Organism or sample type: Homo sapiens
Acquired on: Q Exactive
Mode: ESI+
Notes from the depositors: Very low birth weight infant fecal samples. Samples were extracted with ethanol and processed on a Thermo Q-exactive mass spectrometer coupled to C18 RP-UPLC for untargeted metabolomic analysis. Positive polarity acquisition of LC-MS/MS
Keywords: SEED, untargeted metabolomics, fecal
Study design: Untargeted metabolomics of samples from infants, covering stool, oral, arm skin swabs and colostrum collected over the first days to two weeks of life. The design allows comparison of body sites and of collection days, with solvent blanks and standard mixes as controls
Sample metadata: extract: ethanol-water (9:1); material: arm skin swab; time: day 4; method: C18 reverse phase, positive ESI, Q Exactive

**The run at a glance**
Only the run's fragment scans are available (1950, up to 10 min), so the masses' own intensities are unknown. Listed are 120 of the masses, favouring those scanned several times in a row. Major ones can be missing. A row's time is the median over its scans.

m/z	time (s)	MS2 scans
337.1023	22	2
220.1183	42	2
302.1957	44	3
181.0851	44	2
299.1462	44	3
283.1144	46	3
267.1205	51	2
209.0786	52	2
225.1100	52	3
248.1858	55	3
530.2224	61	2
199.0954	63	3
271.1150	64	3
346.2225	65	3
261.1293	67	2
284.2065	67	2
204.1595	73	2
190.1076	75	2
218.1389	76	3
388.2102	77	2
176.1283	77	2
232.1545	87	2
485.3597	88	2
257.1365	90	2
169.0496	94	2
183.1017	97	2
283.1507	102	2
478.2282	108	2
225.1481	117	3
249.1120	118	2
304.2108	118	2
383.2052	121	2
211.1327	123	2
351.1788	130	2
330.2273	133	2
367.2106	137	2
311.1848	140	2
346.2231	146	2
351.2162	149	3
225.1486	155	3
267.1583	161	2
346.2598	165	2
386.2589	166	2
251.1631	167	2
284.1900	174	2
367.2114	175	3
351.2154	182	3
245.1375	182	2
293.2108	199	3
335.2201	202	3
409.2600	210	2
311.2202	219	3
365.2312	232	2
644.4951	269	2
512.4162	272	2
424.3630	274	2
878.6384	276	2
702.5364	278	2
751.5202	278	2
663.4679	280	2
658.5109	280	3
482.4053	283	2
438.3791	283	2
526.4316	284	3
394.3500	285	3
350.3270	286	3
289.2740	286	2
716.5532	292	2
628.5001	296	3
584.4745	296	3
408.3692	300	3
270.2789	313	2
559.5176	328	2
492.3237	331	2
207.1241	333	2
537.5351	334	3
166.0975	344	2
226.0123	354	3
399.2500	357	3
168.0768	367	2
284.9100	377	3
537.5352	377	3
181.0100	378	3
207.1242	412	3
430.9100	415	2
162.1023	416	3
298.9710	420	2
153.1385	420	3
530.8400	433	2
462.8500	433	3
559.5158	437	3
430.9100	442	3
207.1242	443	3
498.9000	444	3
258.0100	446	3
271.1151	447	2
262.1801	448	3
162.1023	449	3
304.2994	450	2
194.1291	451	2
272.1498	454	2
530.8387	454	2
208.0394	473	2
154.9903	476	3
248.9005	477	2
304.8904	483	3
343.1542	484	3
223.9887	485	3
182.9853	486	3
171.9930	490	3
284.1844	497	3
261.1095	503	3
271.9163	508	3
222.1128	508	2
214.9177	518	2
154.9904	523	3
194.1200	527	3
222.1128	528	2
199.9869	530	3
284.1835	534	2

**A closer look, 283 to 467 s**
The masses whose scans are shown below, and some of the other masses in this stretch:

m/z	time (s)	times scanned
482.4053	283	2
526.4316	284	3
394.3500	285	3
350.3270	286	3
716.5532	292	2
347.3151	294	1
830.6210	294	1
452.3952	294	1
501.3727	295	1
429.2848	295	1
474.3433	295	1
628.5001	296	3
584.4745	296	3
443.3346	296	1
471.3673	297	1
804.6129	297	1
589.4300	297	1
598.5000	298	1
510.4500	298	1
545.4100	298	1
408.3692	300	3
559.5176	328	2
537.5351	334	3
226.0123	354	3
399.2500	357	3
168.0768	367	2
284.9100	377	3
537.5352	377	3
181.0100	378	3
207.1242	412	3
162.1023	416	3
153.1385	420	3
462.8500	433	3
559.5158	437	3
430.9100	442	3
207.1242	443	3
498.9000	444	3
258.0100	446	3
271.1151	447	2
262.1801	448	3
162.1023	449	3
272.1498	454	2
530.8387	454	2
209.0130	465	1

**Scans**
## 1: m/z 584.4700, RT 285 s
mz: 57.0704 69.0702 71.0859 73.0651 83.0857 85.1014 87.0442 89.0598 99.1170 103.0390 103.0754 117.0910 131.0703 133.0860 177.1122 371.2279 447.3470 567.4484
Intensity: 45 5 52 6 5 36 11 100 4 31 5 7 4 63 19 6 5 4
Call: Tentatively CCCCCCCCCCCCCCOCCOCCOCCOCCOCCOCCOCCOCCO or a related isomer (C30H62O9, [M+NH4]+).
Peak formulas, by exact mass:
  567.4484 C30H63O9+
  371.2279 C16H35O9+
  177.1122 C8H17O4+
  133.0860 C6H13O3+
  131.0703 C6H11O3+
  117.0910 C6H13O2+
  103.0754 C5H11O2+
  103.0390 C4H7O3+
  99.1170 C7H15+
  89.0598 C4H9O2+
  87.0442 C4H7O2+
  85.1014 C6H13+
  83.0857 C6H11+
  73.0651 C4H9O+
  71.0859 C5H11+
  69.0702 C5H9+
  57.0704 C4H9+

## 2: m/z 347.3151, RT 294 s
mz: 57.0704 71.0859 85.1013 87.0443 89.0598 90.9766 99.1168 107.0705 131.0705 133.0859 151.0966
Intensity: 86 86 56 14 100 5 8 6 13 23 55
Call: Likely 2-[2-(2-tetradecoxyethoxy)ethoxy]ethanol, CCCCCCCCCCCCCCOCCOCCOCCO or a close isomer (C20H42O4, [M+H]+).
Peak formulas, by exact mass:
  151.0966 C6H15O4+
  131.0705 C6H11O3+
  107.0705 C4H11O3+
  99.1168 C7H15+
  87.0443 C4H7O2+
  85.1013 C6H13+
  71.0859 C5H11+
  57.0704 C4H9+

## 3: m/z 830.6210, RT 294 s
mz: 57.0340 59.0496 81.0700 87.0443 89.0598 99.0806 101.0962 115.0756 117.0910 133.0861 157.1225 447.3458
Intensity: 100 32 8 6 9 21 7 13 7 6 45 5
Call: Best ion formula, uncertain: C42H88NO14+.
Ranked candidates for C42H84O14 [M+NH4]+:
  C=CCOCC(C)OCC(C)OCC(C)OCC(C)OCC(C)OCC(C)OCC(C)OCC(C)OCC(C)OCC(C)OCC(C)OCC(C)OCC(C)O (in silico) 0.08
  C=CCOC(C)COC(C)COC(C)COC(C)COC(C)COC(C)COC(C)COC(C)COC(C)COC(C)COC(C)COC(C)COC(C)CO (in silico) 0.05
  other 0.87
Peak formulas, by exact mass:
  447.3458 C28H47O4+
  157.1225 C9H17O2+
  133.0861 C6H13O3+
  117.0910 C6H13O2+
  115.0756 C6H11O2+
  101.0962 C6H13O+
  99.0806 C6H11O+
  89.0598 C4H9O2+
  87.0443 C4H7O2+
  81.0700 C6H9+
  59.0496 C3H7O+
  57.0340 C3H5O+

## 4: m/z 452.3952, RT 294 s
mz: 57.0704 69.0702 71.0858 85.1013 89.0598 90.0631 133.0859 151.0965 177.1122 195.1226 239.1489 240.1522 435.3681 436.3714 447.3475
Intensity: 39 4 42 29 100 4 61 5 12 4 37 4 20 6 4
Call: Tentatively CCCCCCCCCCCCCCOCCOCCOCCOCCOCCO or a related isomer (C24H50O6, [M+NH4]+).
Peak formulas, by exact mass:
  435.3681 C24H51O6+
  239.1489 C10H23O6+
  195.1226 C8H19O5+
  151.0965 C6H15O4+
  85.1013 C6H13+
  71.0858 C5H11+
  69.0702 C5H9+
  57.0704 C4H9+

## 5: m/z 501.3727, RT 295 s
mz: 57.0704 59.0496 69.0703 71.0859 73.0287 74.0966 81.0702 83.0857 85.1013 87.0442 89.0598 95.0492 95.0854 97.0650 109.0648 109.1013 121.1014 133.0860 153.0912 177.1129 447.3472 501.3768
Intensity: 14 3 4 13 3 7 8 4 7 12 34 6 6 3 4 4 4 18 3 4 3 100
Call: Best ion formula, uncertain: C26H54NaO7+. Another ion of the same compound would help confirm this.
Peak formulas, by exact mass:
  501.3768 C26H54NaO7+ (precursor)
  153.0912 C9H13O2+
  121.1014 C9H13+
  109.1013 C8H13+
  109.0648 C7H9O+
  97.0650 C6H9O+
  95.0854 C7H11+
  95.0492 C6H7O+
  87.0442 C4H7O2+
  85.1013 C6H13+
  83.0857 C6H11+
  81.0702 C6H9+
  73.0287 C3H5O2+
  71.0859 C5H11+
  69.0703 C5H9+
  59.0496 C3H7O+
  57.0704 C4H9+

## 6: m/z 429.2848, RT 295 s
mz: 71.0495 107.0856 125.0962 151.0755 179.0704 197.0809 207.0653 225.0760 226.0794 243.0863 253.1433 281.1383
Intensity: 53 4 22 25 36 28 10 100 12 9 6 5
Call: C23H41O7+; most likely C23H40O7 as [M+H]+. No structure assigned.
Peak formulas, by exact mass:
  253.1433 C14H21O4+
  243.0863 C11H15O6+
  225.0760 C11H13O5+
  207.0653 C11H11O4+
  197.0809 C10H13O4+
  179.0704 C10H11O3+
  151.0755 C9H11O2+
  125.0962 C8H13O+
  107.0856 C8H11+
  71.0495 C4H7O+

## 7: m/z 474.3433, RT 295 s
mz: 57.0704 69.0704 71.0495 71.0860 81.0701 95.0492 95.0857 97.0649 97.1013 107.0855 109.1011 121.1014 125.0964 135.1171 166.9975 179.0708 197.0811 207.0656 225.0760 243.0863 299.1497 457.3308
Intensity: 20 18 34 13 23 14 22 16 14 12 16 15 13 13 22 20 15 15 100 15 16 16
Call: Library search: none. No formula scored well. Fragments with one fitting formula: 135.1171 C10H15+, 125.0964 C8H13O+, 121.1014 C9H13+, 109.1011 C8H13+, 107.0855 C8H11+, 97.1013 C7H13+, 95.0857 C7H11+, 81.0701 C6H9+, 71.0860 C5H11+, 71.0495 C4H7O+, 69.0704 C5H9+, 57.0704 C4H9+.

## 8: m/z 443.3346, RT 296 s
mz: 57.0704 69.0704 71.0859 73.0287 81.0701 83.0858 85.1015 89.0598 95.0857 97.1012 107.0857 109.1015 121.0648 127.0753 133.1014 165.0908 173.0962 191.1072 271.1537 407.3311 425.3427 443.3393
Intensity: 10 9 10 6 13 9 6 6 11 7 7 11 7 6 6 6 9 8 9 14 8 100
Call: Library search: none. No formula scored well. Fragments with one fitting formula: 133.1014 C10H13+, 109.1015 C8H13+, 107.0857 C8H11+, 97.1012 C7H13+, 95.0857 C7H11+, 89.0598 C4H9O2+, 85.1015 C6H13+, 83.0858 C6H11+, 81.0701 C6H9+, 73.0287 C3H5O2+, 71.0859 C5H11+, 69.0704 C5H9+, 57.0704 C4H9+.

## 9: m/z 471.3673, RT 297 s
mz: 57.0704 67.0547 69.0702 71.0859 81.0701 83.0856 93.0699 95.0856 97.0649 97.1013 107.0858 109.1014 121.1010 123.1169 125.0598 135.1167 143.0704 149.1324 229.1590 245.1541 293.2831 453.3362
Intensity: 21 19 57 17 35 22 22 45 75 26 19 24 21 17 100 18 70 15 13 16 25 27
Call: Best ion formula, uncertain: C27H51O6+. Another ion of the same compound would help confirm this.
Peak formulas, by exact mass:
  293.2831 C20H37O+
  245.1541 C16H21O2+
  229.1590 C16H21O+
  149.1324 C11H17+
  143.0704 C7H11O3+
  135.1167 C10H15+
  125.0598 C7H9O2+
  123.1169 C9H15+
  121.1010 C9H13+
  109.1014 C8H13+
  107.0858 C8H11+
  97.1013 C7H13+
  97.0649 C6H9O+
  95.0856 C7H11+
  93.0699 C7H9+
  83.0856 C6H11+
  81.0701 C6H9+
  71.0859 C5H11+
  69.0702 C5H9+
  67.0547 C5H7+
  57.0704 C4H9+

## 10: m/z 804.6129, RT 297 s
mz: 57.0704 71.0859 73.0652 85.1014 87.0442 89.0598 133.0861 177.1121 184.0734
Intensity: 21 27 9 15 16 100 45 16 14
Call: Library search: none. No formula scored well. Fragments with one fitting formula: 89.0598 C4H9O2+, 87.0442 C4H7O2+, 85.1014 C6H13+, 73.0652 C4H9O+, 71.0859 C5H11+, 57.0704 C4H9+.

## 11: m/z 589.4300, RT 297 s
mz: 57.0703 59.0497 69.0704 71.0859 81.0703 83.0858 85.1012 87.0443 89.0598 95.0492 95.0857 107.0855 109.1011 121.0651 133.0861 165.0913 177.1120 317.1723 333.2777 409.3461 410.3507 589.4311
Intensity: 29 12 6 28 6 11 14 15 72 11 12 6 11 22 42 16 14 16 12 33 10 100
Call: This mass peaks at the same time as that of scan 1, and the two masses fit one molecule, C30H62O9, as [M+NH4]+ there and [M+Na]+ here. Going by this scan only: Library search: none. No formula scored well. Fragments with one fitting formula: 121.0651 C8H9O+, 109.1011 C8H13+, 107.0855 C8H11+, 95.0857 C7H11+, 89.0598 C4H9O2+, 87.0443 C4H7O2+, 85.1012 C6H13+, 83.0858 C6H11+, 81.0703 C6H9+, 71.0859 C5H11+, 69.0704 C5H9+, 59.0497 C3H7O+, 57.0703 C4H9+.

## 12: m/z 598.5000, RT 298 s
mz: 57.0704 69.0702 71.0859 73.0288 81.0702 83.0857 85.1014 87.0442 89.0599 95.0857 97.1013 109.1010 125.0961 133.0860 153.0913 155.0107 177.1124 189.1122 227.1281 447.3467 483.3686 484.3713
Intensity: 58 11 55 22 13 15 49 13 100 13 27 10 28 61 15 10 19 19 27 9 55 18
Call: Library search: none. No formula scored well. Fragments with one fitting formula: 109.1010 C8H13+, 97.1013 C7H13+, 95.0857 C7H11+, 89.0599 C4H9O2+, 87.0442 C4H7O2+, 85.1014 C6H13+, 83.0857 C6H11+, 81.0702 C6H9+, 73.0288 C3H5O2+, 71.0859 C5H11+, 69.0702 C5H9+, 57.0704 C4H9+.

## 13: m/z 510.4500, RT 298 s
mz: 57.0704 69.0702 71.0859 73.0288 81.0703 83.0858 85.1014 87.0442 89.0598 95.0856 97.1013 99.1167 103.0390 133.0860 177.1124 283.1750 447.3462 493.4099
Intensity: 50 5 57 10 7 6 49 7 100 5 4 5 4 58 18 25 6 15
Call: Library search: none. No formula scored well. Fragments with one fitting formula: 99.1167 C7H15+, 89.0598 C4H9O2+, 87.0442 C4H7O2+, 85.1014 C6H13+, 83.0858 C6H11+, 81.0703 C6H9+, 73.0288 C3H5O2+, 71.0859 C5H11+, 57.0704 C4H9+.

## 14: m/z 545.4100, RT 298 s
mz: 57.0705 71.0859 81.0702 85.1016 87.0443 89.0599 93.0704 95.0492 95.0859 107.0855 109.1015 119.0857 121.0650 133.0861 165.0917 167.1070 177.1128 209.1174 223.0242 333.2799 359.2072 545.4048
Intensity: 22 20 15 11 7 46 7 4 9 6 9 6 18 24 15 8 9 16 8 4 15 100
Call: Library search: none. No formula scored well. Fragments with one fitting formula: 133.0861 C6H13O3+, 119.0857 C9H11+, 109.1015 C8H13+, 107.0855 C8H11+, 95.0859 C7H11+, 93.0704 C7H9+, 89.0599 C4H9O2+, 87.0443 C4H7O2+, 85.1016 C6H13+, 81.0702 C6H9+, 71.0859 C5H11+, 57.0705 C4H9+.

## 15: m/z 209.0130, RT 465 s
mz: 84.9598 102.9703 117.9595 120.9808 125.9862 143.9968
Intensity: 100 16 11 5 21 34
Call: Likely inorganic or metal-containing ion.

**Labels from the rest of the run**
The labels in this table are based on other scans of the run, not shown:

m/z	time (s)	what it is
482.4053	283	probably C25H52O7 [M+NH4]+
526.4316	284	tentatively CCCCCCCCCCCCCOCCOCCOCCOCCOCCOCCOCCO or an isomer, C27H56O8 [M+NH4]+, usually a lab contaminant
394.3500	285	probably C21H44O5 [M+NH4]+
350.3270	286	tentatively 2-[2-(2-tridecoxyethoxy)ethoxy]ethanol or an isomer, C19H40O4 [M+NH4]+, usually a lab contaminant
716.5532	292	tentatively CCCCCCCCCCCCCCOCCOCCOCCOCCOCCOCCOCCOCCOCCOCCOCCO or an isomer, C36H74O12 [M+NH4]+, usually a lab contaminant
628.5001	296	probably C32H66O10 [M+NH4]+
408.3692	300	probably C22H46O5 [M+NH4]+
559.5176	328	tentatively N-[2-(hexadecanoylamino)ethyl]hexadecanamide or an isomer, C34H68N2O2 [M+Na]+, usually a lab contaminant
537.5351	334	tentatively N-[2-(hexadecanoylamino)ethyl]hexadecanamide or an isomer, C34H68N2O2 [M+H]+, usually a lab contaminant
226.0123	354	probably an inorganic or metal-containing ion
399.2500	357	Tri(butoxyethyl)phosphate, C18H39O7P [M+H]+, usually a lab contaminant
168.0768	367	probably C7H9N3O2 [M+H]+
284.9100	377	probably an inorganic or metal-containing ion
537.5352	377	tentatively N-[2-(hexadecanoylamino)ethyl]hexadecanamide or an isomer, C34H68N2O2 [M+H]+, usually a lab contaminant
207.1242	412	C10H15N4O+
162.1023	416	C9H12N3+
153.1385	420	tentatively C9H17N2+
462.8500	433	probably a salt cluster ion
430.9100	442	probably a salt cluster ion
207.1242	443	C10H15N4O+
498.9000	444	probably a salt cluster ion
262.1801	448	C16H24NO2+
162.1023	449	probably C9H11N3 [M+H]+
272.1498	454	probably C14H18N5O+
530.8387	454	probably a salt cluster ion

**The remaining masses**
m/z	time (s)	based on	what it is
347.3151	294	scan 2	likely 2-[2-(2-tetradecoxyethoxy)ethoxy]ethanol or an isomer, C20H42O4 [M+H]+, usually a lab contaminant
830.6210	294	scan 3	tentatively C42H88NO14+
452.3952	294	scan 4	tentatively CCCCCCCCCCCCCCOCCOCCOCCOCCOCCO or an isomer, C24H50O6 [M+NH4]+, usually a lab contaminant
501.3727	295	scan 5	tentatively C26H54NaO7+
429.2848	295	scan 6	probably C23H40O7 [M+H]+
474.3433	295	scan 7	unlabelled
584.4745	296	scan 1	tentatively CCCCCCCCCCCCCCOCCOCCOCCOCCOCCOCCOCCOCCO or an isomer, C30H62O9 [M+NH4]+, usually a lab contaminant
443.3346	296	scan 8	unlabelled
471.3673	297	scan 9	tentatively C27H51O6+
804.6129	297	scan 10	unlabelled
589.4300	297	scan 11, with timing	probably [M+Na]+ of the molecule that gives 584.4745 (tentatively CCCCCCCCCCCCCCOCCOCCOCCOCCOCCOCCOCCOCCO or an isomer), usually a lab contaminant
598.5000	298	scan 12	unlabelled
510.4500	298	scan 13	unlabelled
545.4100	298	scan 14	unlabelled
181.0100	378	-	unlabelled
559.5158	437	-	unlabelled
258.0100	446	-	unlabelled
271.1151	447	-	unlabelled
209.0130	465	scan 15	probably an inorganic or metal-containing ion

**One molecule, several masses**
- At 296 s, 2 masses probably come from one molecule, tentatively CCCCCCCCCCCCCCOCCOCCOCCOCCOCCOCCOCCOCCO or an isomer (C30H62O9), usually a lab contaminant: 584.4745 [M+NH4]+ and 589.4300 [M+Na]+.